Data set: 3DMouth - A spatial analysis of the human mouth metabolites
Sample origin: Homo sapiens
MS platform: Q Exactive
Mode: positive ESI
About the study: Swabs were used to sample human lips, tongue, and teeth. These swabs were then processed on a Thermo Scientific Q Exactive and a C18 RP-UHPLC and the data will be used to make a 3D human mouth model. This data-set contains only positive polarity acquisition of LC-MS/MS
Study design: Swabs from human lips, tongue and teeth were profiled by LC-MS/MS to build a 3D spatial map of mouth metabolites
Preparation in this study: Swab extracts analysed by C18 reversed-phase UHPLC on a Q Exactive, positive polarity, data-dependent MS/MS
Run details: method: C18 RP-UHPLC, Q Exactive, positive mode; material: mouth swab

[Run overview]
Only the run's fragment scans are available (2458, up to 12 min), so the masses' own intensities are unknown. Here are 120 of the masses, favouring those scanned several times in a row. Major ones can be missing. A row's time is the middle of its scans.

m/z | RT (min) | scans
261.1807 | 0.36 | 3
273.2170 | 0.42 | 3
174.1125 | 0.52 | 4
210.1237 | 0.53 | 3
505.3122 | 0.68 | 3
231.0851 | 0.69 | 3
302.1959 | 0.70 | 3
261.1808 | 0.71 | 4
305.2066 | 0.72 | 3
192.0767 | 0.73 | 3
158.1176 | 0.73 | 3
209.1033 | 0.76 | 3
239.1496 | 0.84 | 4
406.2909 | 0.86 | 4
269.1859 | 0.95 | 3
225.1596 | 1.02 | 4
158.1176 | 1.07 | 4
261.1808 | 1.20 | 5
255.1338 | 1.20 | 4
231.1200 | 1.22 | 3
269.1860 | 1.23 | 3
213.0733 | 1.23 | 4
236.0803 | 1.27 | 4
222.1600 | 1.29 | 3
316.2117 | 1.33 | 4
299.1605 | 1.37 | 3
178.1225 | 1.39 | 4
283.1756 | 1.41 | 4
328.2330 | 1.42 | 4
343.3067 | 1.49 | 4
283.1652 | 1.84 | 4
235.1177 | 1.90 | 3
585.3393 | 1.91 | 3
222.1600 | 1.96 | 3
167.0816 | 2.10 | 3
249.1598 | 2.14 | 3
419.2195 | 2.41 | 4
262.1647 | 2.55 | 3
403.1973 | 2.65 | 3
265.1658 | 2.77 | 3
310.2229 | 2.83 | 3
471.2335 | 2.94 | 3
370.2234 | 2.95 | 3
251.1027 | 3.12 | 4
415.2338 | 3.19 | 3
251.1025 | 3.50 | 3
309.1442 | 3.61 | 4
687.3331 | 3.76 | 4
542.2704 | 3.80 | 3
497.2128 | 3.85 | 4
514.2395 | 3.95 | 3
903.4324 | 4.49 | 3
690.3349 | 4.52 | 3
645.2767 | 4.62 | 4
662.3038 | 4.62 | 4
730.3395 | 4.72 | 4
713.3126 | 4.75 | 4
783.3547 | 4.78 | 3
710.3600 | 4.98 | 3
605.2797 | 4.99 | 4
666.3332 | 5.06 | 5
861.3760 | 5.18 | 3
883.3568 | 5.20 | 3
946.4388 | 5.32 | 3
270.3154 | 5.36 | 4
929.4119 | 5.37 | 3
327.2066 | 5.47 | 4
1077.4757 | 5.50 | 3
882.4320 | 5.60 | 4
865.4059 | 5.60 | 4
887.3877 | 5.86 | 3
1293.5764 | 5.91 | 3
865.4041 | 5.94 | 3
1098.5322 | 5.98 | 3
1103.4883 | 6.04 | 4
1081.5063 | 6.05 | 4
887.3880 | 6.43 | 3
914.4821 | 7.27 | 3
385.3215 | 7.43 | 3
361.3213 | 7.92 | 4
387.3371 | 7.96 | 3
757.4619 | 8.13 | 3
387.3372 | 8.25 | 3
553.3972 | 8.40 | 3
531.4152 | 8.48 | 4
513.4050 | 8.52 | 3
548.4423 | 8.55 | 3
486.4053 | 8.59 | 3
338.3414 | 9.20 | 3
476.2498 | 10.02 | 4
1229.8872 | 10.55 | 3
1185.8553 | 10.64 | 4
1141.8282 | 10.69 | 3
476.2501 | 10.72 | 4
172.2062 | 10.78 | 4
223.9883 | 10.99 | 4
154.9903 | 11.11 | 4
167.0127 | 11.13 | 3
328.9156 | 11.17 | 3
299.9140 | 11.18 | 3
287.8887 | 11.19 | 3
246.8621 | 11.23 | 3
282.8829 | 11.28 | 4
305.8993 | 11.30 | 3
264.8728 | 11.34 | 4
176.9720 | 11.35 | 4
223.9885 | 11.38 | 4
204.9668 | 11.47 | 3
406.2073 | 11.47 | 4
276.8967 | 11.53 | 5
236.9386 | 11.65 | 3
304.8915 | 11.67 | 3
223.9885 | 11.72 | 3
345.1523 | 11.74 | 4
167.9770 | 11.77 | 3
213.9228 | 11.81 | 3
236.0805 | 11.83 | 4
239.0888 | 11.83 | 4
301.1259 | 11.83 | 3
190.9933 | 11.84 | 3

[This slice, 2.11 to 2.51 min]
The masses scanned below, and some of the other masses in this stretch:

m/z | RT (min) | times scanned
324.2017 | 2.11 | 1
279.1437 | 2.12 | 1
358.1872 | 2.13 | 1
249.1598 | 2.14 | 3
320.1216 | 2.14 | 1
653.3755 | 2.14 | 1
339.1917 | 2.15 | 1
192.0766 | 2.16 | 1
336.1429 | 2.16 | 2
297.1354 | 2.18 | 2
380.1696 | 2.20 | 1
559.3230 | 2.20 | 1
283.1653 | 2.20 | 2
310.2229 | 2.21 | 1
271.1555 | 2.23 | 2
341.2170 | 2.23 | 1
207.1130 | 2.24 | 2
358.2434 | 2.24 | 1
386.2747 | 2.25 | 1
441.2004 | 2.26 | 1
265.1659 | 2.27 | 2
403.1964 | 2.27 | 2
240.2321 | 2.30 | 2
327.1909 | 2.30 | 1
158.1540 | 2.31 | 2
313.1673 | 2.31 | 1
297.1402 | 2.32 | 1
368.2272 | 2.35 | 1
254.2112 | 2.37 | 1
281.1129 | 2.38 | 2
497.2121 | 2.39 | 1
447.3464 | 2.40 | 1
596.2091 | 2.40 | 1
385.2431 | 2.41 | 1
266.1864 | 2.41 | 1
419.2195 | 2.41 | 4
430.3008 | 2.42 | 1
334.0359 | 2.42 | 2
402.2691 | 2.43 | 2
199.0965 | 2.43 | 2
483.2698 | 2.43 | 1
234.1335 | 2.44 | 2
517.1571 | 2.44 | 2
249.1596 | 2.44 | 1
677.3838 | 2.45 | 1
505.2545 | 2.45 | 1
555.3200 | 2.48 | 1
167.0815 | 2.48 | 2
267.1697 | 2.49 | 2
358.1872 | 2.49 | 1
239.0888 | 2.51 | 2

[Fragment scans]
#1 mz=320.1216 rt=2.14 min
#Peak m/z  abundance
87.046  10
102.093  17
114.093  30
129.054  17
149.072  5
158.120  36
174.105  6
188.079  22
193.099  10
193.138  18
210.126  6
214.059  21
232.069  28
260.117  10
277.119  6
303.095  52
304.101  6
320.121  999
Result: Ion C13H19N3NaO5+, likely [M+Na]+ of C13H19N3O5; structure open.
Peak formulas, by exact mass: m/z 102.093 C5H12NO+; m/z 114.093 C6H12NO+; m/z 129.054 C6H9O3+; m/z 149.072 C8H9N2O+; m/z 174.105 C12H14O+•; m/z 188.079 C8H11N3NaO+; m/z 210.126 C12H18O3+•; m/z 214.059 C9H9N3NaO2+; m/z 232.069 C9H11N3NaO3+ (C4H8O2 lost); m/z 303.095 C13H16N2NaO5+ (NH3 lost); m/z 320.121 C13H19N3NaO5+ (precursor)

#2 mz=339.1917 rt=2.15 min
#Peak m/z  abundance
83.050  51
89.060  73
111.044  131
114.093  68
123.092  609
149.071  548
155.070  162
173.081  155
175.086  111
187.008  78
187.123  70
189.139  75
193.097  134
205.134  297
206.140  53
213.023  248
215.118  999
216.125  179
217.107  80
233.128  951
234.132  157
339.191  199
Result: Ion C17H27N2O5+, likely [M+H]+ of C17H26N2O5; structure open.
Peak formulas, by exact mass: m/z 83.050 C5H7O+; m/z 111.044 C6H7O2+; m/z 114.093 C6H12NO+; m/z 123.092 C7H11N2+; m/z 149.071 C8H9N2O+; m/z 173.081 C8H13O4+; m/z 175.086 C10H11N2O+; m/z 187.123 C12H15N2+; m/z 189.139 C12H17N2+; m/z 193.097 C10H13N2O2+; m/z 205.134 C12H17N2O+; m/z 206.140 C9H20NO4+; m/z 216.125 C10H18NO4+; m/z 217.107 C10H17O5+; m/z 233.128 C13H17N2O2+; m/z 339.191 C17H27N2O5+ (precursor)

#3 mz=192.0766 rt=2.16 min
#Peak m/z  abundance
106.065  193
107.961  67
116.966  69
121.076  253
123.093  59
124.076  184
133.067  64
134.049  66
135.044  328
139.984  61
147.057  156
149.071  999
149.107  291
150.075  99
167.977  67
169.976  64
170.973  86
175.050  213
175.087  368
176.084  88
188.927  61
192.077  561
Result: Ion C9H10N3O2+, likely [M+H]+ of C9H9N3O2; structure open.
Peak formulas, by exact mass: m/z 106.065 C7H8N+ (C2H2N2O2 lost); m/z 121.076 C7H9N2+ (C2HNO2 lost); m/z 124.076 C7H10NO+ (C2N2O lost); m/z 135.044 C8H7O2+ (CH3N3 lost); m/z 149.071 C8H9N2O+ (HNCO lost); m/z 175.050 C9H7N2O2+ (NH3 lost); m/z 192.077 C9H10N3O2+ (precursor)

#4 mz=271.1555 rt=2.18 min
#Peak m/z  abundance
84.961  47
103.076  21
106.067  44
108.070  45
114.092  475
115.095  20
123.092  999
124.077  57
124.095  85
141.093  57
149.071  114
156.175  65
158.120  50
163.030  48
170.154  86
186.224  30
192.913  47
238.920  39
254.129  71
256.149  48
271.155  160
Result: Ion C15H19N4O+, likely [M+H]+ of C15H18N4O; structure open.
Peak formulas, by exact mass: m/z 106.067 C7H8N+; m/z 114.092 C6H12NO+; m/z 123.092 C7H11N2+; m/z 149.071 C8H9N2O+; m/z 254.129 C15H16N3O+ (NH3 lost); m/z 271.155 C15H19N4O+ (precursor)
Ranked candidates for C15H18N4O [M+H]+: 1,3-bis(3-amino-4-methylphenyl)urea, Cc1ccc(NC(=O)Nc2ccc(C)c(N)c2)cc1N 0.16; 1,3-bis(5-amino-2-methylphenyl)urea, Cc1ccc(N)cc1NC(=O)Nc1cc(N)ccc1C 0.14; none of these 0.70

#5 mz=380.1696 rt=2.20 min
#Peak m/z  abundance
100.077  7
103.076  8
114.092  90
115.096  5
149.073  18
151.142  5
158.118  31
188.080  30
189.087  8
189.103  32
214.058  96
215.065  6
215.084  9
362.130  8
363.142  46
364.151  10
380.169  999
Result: Ion formula probably C18H23N5NaO3+.
Peak formulas, by exact mass: m/z 100.077 C5H10NO+; m/z 103.076 C5H11O2+; m/z 114.092 C6H12NO+; m/z 158.118 C8H16NO2+; m/z 188.080 C8H11N3NaO+; m/z 189.103 C11H13N2O+; m/z 214.058 C9H9N3NaO2+; m/z 363.142 C18H20N4NaO3+ (NH3 lost); m/z 364.151 C18H21N4NaO3+•; m/z 380.169 C18H23N5NaO3+ (precursor)

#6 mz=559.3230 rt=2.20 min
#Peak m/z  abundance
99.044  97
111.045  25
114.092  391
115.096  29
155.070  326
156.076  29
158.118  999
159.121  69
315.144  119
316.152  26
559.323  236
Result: Ranked ion formulas (unconfirmed): C27H47N2O10+ 0.12. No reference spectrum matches.

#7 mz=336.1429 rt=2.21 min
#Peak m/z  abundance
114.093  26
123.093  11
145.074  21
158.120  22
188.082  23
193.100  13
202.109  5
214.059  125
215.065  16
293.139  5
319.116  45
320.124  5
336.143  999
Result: Ion C16H19N5NaO2+, likely [M+Na]+ of C16H19N5O2; structure open.
Peak formulas, by exact mass: m/z 114.093 C6H12NO+; m/z 123.093 C7H11N2+; m/z 145.074 C7H10N2Na+; m/z 188.082 C10H10N3O+; m/z 202.109 C10H12N5+; m/z 214.059 C9H9N3NaO2+; m/z 293.139 C15H18N4NaO+ (HNCO lost); m/z 319.116 C16H16N4NaO2+ (NH3 lost); m/z 336.143 C16H19N5NaO2+ (precursor)

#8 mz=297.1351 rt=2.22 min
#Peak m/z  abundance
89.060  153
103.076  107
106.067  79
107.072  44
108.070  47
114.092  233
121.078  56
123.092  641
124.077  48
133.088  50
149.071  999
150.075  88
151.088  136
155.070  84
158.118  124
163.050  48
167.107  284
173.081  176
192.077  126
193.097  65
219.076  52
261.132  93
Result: Ion formula probably C16H17N4O2+. This ion alone may not settle the call.
Peak formulas, by exact mass: m/z 103.076 C5H11O2+; m/z 106.067 C7H8N+; m/z 114.092 C6H12NO+; m/z 123.092 C7H11N2+; m/z 149.071 C8H9N2O+; m/z 163.050 C8H7N2O2+; m/z 192.077 C9H10N3O2+; m/z 193.097 C10H13N2O2+

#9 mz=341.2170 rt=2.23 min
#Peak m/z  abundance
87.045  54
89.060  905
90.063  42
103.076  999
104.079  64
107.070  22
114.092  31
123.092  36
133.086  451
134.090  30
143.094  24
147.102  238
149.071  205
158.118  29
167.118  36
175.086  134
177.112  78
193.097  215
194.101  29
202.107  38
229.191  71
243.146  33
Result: Tentatively COCCOCCOCCOCCOCCOCCOCCO or a related isomer (C15H32O8, [M+H]+). Likely class: Organooxygen compounds.
Peak formulas, by exact mass: m/z 87.045 C4H7O2+; m/z 89.060 C4H9O2+; m/z 103.076 C5H11O2+; m/z 133.086 C6H13O3+; m/z 147.102 C7H15O3+; m/z 177.112 C8H17O4+
Ranked candidates for C15H32O8 [M+H]+: COCCOCCOCCOCCOCCOCCOCCO 0.39; none of these 0.61

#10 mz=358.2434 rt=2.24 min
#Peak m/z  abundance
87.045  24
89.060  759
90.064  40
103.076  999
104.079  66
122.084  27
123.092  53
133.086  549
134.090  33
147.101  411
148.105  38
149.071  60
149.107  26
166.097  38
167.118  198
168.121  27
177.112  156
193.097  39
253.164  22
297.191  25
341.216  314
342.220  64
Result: Comes out with scan 9, and the two masses fit one molecule, C15H32O8, as [M+H]+ there and [M+NH4]+ here. [M+NH4]+ of C15H32O8, probably COCCOCCOCCOCCOCCOCCOCCO. Likely class: Organooxygen compounds.
Peak formulas, by exact mass: m/z 89.060 C4H9O2+; m/z 103.076 C5H11O2+ from *CCOCCOC; m/z 133.086 C6H13O3+; m/z 147.101 C7H15O3+ from *CCOCCOCCOC; m/z 177.112 C8H17O4+; m/z 341.216 C15H33O8+ (NH3 lost)
Ranked candidates for C15H32O8 [M+NH4]+: COCCOCCOCCOCCOCCOCCOCCO 0.76; none of these 0.24

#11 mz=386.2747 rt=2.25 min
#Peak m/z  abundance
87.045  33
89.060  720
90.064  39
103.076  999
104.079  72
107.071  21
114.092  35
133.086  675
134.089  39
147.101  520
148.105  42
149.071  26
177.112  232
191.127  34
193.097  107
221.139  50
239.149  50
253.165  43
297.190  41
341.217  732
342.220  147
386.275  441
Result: Ion formula probably C17H40NO8+.
Peak formulas, by exact mass: m/z 89.060 C4H9O2+; m/z 103.076 C5H11O2+; m/z 133.086 C6H13O3+; m/z 147.101 C7H15O3+; m/z 177.112 C8H17O4+; m/z 239.149 C10H23O6+; m/z 253.165 C11H25O6+; m/z 297.190 C13H29O7+ (C4H11NO lost); m/z 341.217 C15H33O8+ (C2H7N lost); m/z 386.275 C17H40NO8+ (precursor)

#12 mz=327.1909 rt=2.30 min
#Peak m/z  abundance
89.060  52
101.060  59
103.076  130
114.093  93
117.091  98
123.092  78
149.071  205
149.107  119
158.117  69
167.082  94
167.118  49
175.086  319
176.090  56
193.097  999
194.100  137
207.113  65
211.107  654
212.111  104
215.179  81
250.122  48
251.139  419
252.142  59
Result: Small ions: 149.107 C9H13N2+, 123.092 C7H11N2+, 114.093 C6H12NO+, 89.060 C4H9O2+. Ranked ion formulas (unconfirmed): C16H27N2O5+ 0.39. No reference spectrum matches.

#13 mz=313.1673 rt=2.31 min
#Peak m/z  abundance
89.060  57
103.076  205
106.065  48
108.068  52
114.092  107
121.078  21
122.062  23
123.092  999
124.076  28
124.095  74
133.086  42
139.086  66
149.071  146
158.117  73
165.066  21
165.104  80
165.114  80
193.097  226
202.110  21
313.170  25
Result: Small ions: 123.092 C7H11N2+, 89.060 C4H9O2+. Ranked ion formulas (unconfirmed): C15H26N2O3P+ 0.28. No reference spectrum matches.

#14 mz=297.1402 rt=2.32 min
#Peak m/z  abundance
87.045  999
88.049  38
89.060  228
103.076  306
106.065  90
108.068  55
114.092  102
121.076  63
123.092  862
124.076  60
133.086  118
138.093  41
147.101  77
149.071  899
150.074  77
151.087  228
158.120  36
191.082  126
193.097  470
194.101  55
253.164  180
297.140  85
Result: Possibly a dimer of the ion at 149.071. Small ions: 123.092 C7H11N2+, 121.076 C7H9N2+, 106.065 C7H8N+, 89.060 C4H9O2+, 87.045 C4H7O2+. Commonly read as 89.060 (polyethylene glycol unit), though other structures fit. No confident formula. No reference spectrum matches.

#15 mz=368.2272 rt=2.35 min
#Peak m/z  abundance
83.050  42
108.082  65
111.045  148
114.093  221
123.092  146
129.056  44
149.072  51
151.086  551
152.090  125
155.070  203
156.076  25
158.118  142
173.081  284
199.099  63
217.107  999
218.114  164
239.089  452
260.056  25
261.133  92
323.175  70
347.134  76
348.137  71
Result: Small ions: 123.092 C7H11N2+, 114.093 C6H12NO+, 108.082 C7H10N+. No confident formula. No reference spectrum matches.

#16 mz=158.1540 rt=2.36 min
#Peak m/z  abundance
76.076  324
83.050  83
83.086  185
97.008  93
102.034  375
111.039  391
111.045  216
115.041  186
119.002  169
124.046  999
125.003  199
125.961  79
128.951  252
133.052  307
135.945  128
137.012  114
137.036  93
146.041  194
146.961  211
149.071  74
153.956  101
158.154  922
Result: Ion C9H20NO+, likely [M+H]+ of C9H19NO; structure open. Much of the strong signal is not assigned to this ion.

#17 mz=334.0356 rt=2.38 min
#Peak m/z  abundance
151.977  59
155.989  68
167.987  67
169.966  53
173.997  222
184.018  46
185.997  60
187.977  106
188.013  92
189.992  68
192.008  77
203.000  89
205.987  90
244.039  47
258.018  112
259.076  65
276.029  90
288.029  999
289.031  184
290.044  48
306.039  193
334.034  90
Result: Reads as iron adduct ion (FeC11H18O8+).

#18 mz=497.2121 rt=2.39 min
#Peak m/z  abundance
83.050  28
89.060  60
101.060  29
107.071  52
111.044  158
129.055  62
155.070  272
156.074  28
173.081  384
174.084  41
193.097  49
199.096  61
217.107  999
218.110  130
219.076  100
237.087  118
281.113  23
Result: Reads as magnesium adduct ion (MgC17H37N4O9S+). A better scan would help confirm this.

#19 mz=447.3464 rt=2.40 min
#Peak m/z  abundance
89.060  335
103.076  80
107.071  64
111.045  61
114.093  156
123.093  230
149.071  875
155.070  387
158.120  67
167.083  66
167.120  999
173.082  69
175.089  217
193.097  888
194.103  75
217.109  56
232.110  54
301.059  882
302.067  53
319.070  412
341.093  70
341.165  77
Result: Small ions: 114.093 C6H12NO+, 111.045 C6H7O2+, 107.071 C4H11O3+, 103.076 C5H11O2+, 89.060 C4H9O2+. Commonly read as 89.060 (polyethylene glycol unit), though other structures fit. No confident formula. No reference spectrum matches.

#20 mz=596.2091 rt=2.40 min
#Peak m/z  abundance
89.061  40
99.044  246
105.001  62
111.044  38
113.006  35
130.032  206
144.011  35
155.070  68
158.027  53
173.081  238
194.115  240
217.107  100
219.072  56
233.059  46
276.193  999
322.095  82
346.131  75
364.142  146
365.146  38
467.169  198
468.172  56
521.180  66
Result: Ion C23H38N3O13S+, likely [M+H]+ of C23H37N3O13S; structure open. Likely class: Carboxylic acids and derivatives.
Peak formulas, by exact mass: m/z 89.061 C4H9O2+; m/z 99.044 C5H7O2+; m/z 105.001 C3H5O2S+; m/z 130.032 C5H8NOS+; m/z 158.027 C6H8NO2S+; m/z 173.081 C8H13O4+; m/z 194.115 C6H16N3O4+; m/z 276.193 C12H26N3O4+; m/z 467.169 C18H31N2O10S+; m/z 521.180 C21H33N2O11S+ (C2H5NO2 lost)
Ranked candidates for C23H37N3O13S [M+H]+: NC(CCC(=O)NC(CSCCC(=O)OCCOCCOC(=O)CCCCC(=O)O)C(=O)NCC(=O)O)C(=O)O (in silico) 0.10; none of these 0.90

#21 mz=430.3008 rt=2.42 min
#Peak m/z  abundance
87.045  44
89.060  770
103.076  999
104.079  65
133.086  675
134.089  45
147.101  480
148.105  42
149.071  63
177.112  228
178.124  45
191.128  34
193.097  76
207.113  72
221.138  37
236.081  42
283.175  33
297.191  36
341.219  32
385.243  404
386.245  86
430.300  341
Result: Losses from the precursor: C2H7N to 385.243. Small ions: 89.060 C4H9O2+. Commonly read as 89.060 (polyethylene glycol unit), though other structures fit. No confident formula. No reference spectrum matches.

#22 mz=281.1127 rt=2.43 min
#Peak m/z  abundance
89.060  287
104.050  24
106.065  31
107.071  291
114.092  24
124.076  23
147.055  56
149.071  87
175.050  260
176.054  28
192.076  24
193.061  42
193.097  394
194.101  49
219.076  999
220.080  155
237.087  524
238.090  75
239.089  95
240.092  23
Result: Small ions: 107.071 C4H11O3+, 89.060 C4H9O2+. Commonly read as 89.060 (polyethylene glycol unit), though other structures fit. Ranked ion formulas (unconfirmed): C13H17N2O5+ 0.40. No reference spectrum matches.

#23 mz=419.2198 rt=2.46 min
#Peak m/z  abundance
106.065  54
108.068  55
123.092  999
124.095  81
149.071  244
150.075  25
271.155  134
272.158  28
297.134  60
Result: Tentatively Cc1ccc(NC(=O)NC(C)c2ccccn2)cc1NC(=O)NC(C)c1ccccn1 or a related isomer (C23H26N6O2, [M+H]+). Likely class: Benzene and substituted derivatives.
Peak formulas, by exact mass: m/z 106.065 C7H8N+; m/z 123.092 C7H11N2+; m/z 149.071 C8H9N2O+; m/z 271.155 C15H19N4O+; m/z 297.134 C16H17N4O2+

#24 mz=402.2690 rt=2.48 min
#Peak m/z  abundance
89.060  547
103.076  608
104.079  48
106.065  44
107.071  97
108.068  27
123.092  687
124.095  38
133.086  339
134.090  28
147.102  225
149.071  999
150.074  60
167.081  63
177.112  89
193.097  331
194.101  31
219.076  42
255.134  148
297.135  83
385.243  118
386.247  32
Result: Ion C17H40NO9+, likely [M+NH4]+ of C17H36O9; structure open. Much of the strong signal is not assigned to this ion.

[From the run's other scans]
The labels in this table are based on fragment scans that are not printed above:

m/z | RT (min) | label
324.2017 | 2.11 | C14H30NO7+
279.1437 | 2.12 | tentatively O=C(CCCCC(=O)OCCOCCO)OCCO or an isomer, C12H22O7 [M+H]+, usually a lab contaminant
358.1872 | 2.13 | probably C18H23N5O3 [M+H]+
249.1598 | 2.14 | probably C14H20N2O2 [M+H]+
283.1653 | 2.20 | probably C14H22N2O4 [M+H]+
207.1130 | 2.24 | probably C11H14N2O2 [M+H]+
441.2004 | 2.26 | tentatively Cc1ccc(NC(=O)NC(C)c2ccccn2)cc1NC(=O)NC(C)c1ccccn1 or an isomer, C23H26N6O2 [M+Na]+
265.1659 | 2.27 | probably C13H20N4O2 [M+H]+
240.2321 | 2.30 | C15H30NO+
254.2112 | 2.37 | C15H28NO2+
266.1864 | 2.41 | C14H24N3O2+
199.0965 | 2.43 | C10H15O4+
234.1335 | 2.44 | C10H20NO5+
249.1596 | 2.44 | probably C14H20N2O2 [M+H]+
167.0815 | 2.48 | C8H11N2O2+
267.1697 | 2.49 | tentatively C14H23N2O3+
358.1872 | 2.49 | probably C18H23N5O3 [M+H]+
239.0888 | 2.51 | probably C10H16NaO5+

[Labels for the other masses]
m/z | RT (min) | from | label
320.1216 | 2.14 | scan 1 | probably C13H19N3O5 [M+Na]+
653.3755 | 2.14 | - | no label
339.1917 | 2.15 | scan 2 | probably C17H26N2O5 [M+H]+
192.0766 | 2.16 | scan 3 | probably C9H9N3O2 [M+H]+
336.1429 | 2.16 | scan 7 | probably C16H19N5O2 [M+Na]+
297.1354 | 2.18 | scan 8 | tentatively C16H17N4O2+
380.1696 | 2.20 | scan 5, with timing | probably [M+Na]+ of the molecule that gives 358.1872 (C18H23N5O3)
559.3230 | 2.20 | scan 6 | no label
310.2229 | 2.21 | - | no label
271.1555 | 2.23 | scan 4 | probably C15H18N4O [M+H]+
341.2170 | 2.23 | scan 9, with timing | probably [M+H]+ of the molecule that gives 358.2434 (likely COCCOCCOCCOCCOCCOCCOCCO), usually a lab contaminant
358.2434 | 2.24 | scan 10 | likely COCCOCCOCCOCCOCCOCCOCCO, C15H32O8 [M+NH4]+, usually a lab contaminant
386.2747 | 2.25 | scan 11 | tentatively C17H40NO8+, in a PEG-type series, so probably a contaminant
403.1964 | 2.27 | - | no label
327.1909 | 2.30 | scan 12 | no label
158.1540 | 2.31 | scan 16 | probably C9H19NO [M+H]+ (the spectrum may be mixed)
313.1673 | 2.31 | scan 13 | no label
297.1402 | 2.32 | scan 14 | no label
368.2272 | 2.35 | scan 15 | no label
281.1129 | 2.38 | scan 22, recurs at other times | no label (perhaps background, or a peak's tail)
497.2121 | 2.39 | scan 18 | probably a magnesium adduct ion
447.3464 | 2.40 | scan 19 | no label
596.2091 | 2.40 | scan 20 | probably C23H37N3O13S [M+H]+
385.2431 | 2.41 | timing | probably [M+H]+ of the molecule that gives 402.2691 (C17H36O9), in a PEG-type series, so probably a contaminant
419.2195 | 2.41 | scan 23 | tentatively Cc1ccc(NC(=O)NC(C)c2ccccn2)cc1NC(=O)NC(C)c1ccccn1 or an isomer, C23H26N6O2 [M+H]+
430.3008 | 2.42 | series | probably a PEG-type polymer or detergent, in a series 44.026 Da apart in neutral mass
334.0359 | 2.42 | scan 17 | probably an iron adduct ion
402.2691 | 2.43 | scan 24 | probably C17H36O9 [M+NH4]+ (the spectrum may be mixed), in a PEG-type series, so probably a contaminant
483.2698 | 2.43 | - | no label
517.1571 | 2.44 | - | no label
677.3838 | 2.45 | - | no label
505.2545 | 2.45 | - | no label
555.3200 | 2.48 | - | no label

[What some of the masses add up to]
- At 2.13 min, 2 masses probably come from one molecule, C18H23N5O3: 358.1872 [M+H]+ and 380.1696 [M+Na]+.
- At 2.24 min, 2 masses probably come from one molecule, likely COCCOCCOCCOCCOCCOCCOCCO (C15H32O8), usually a lab contaminant: 358.2434 [M+NH4]+ and 341.2170 [M+H]+.
- At 2.43 min, 2 masses probably come from one molecule, C17H36O9, in a PEG-type series, so probably a contaminant: 402.2691 [M+NH4]+ and 385.2431 [M+H]+.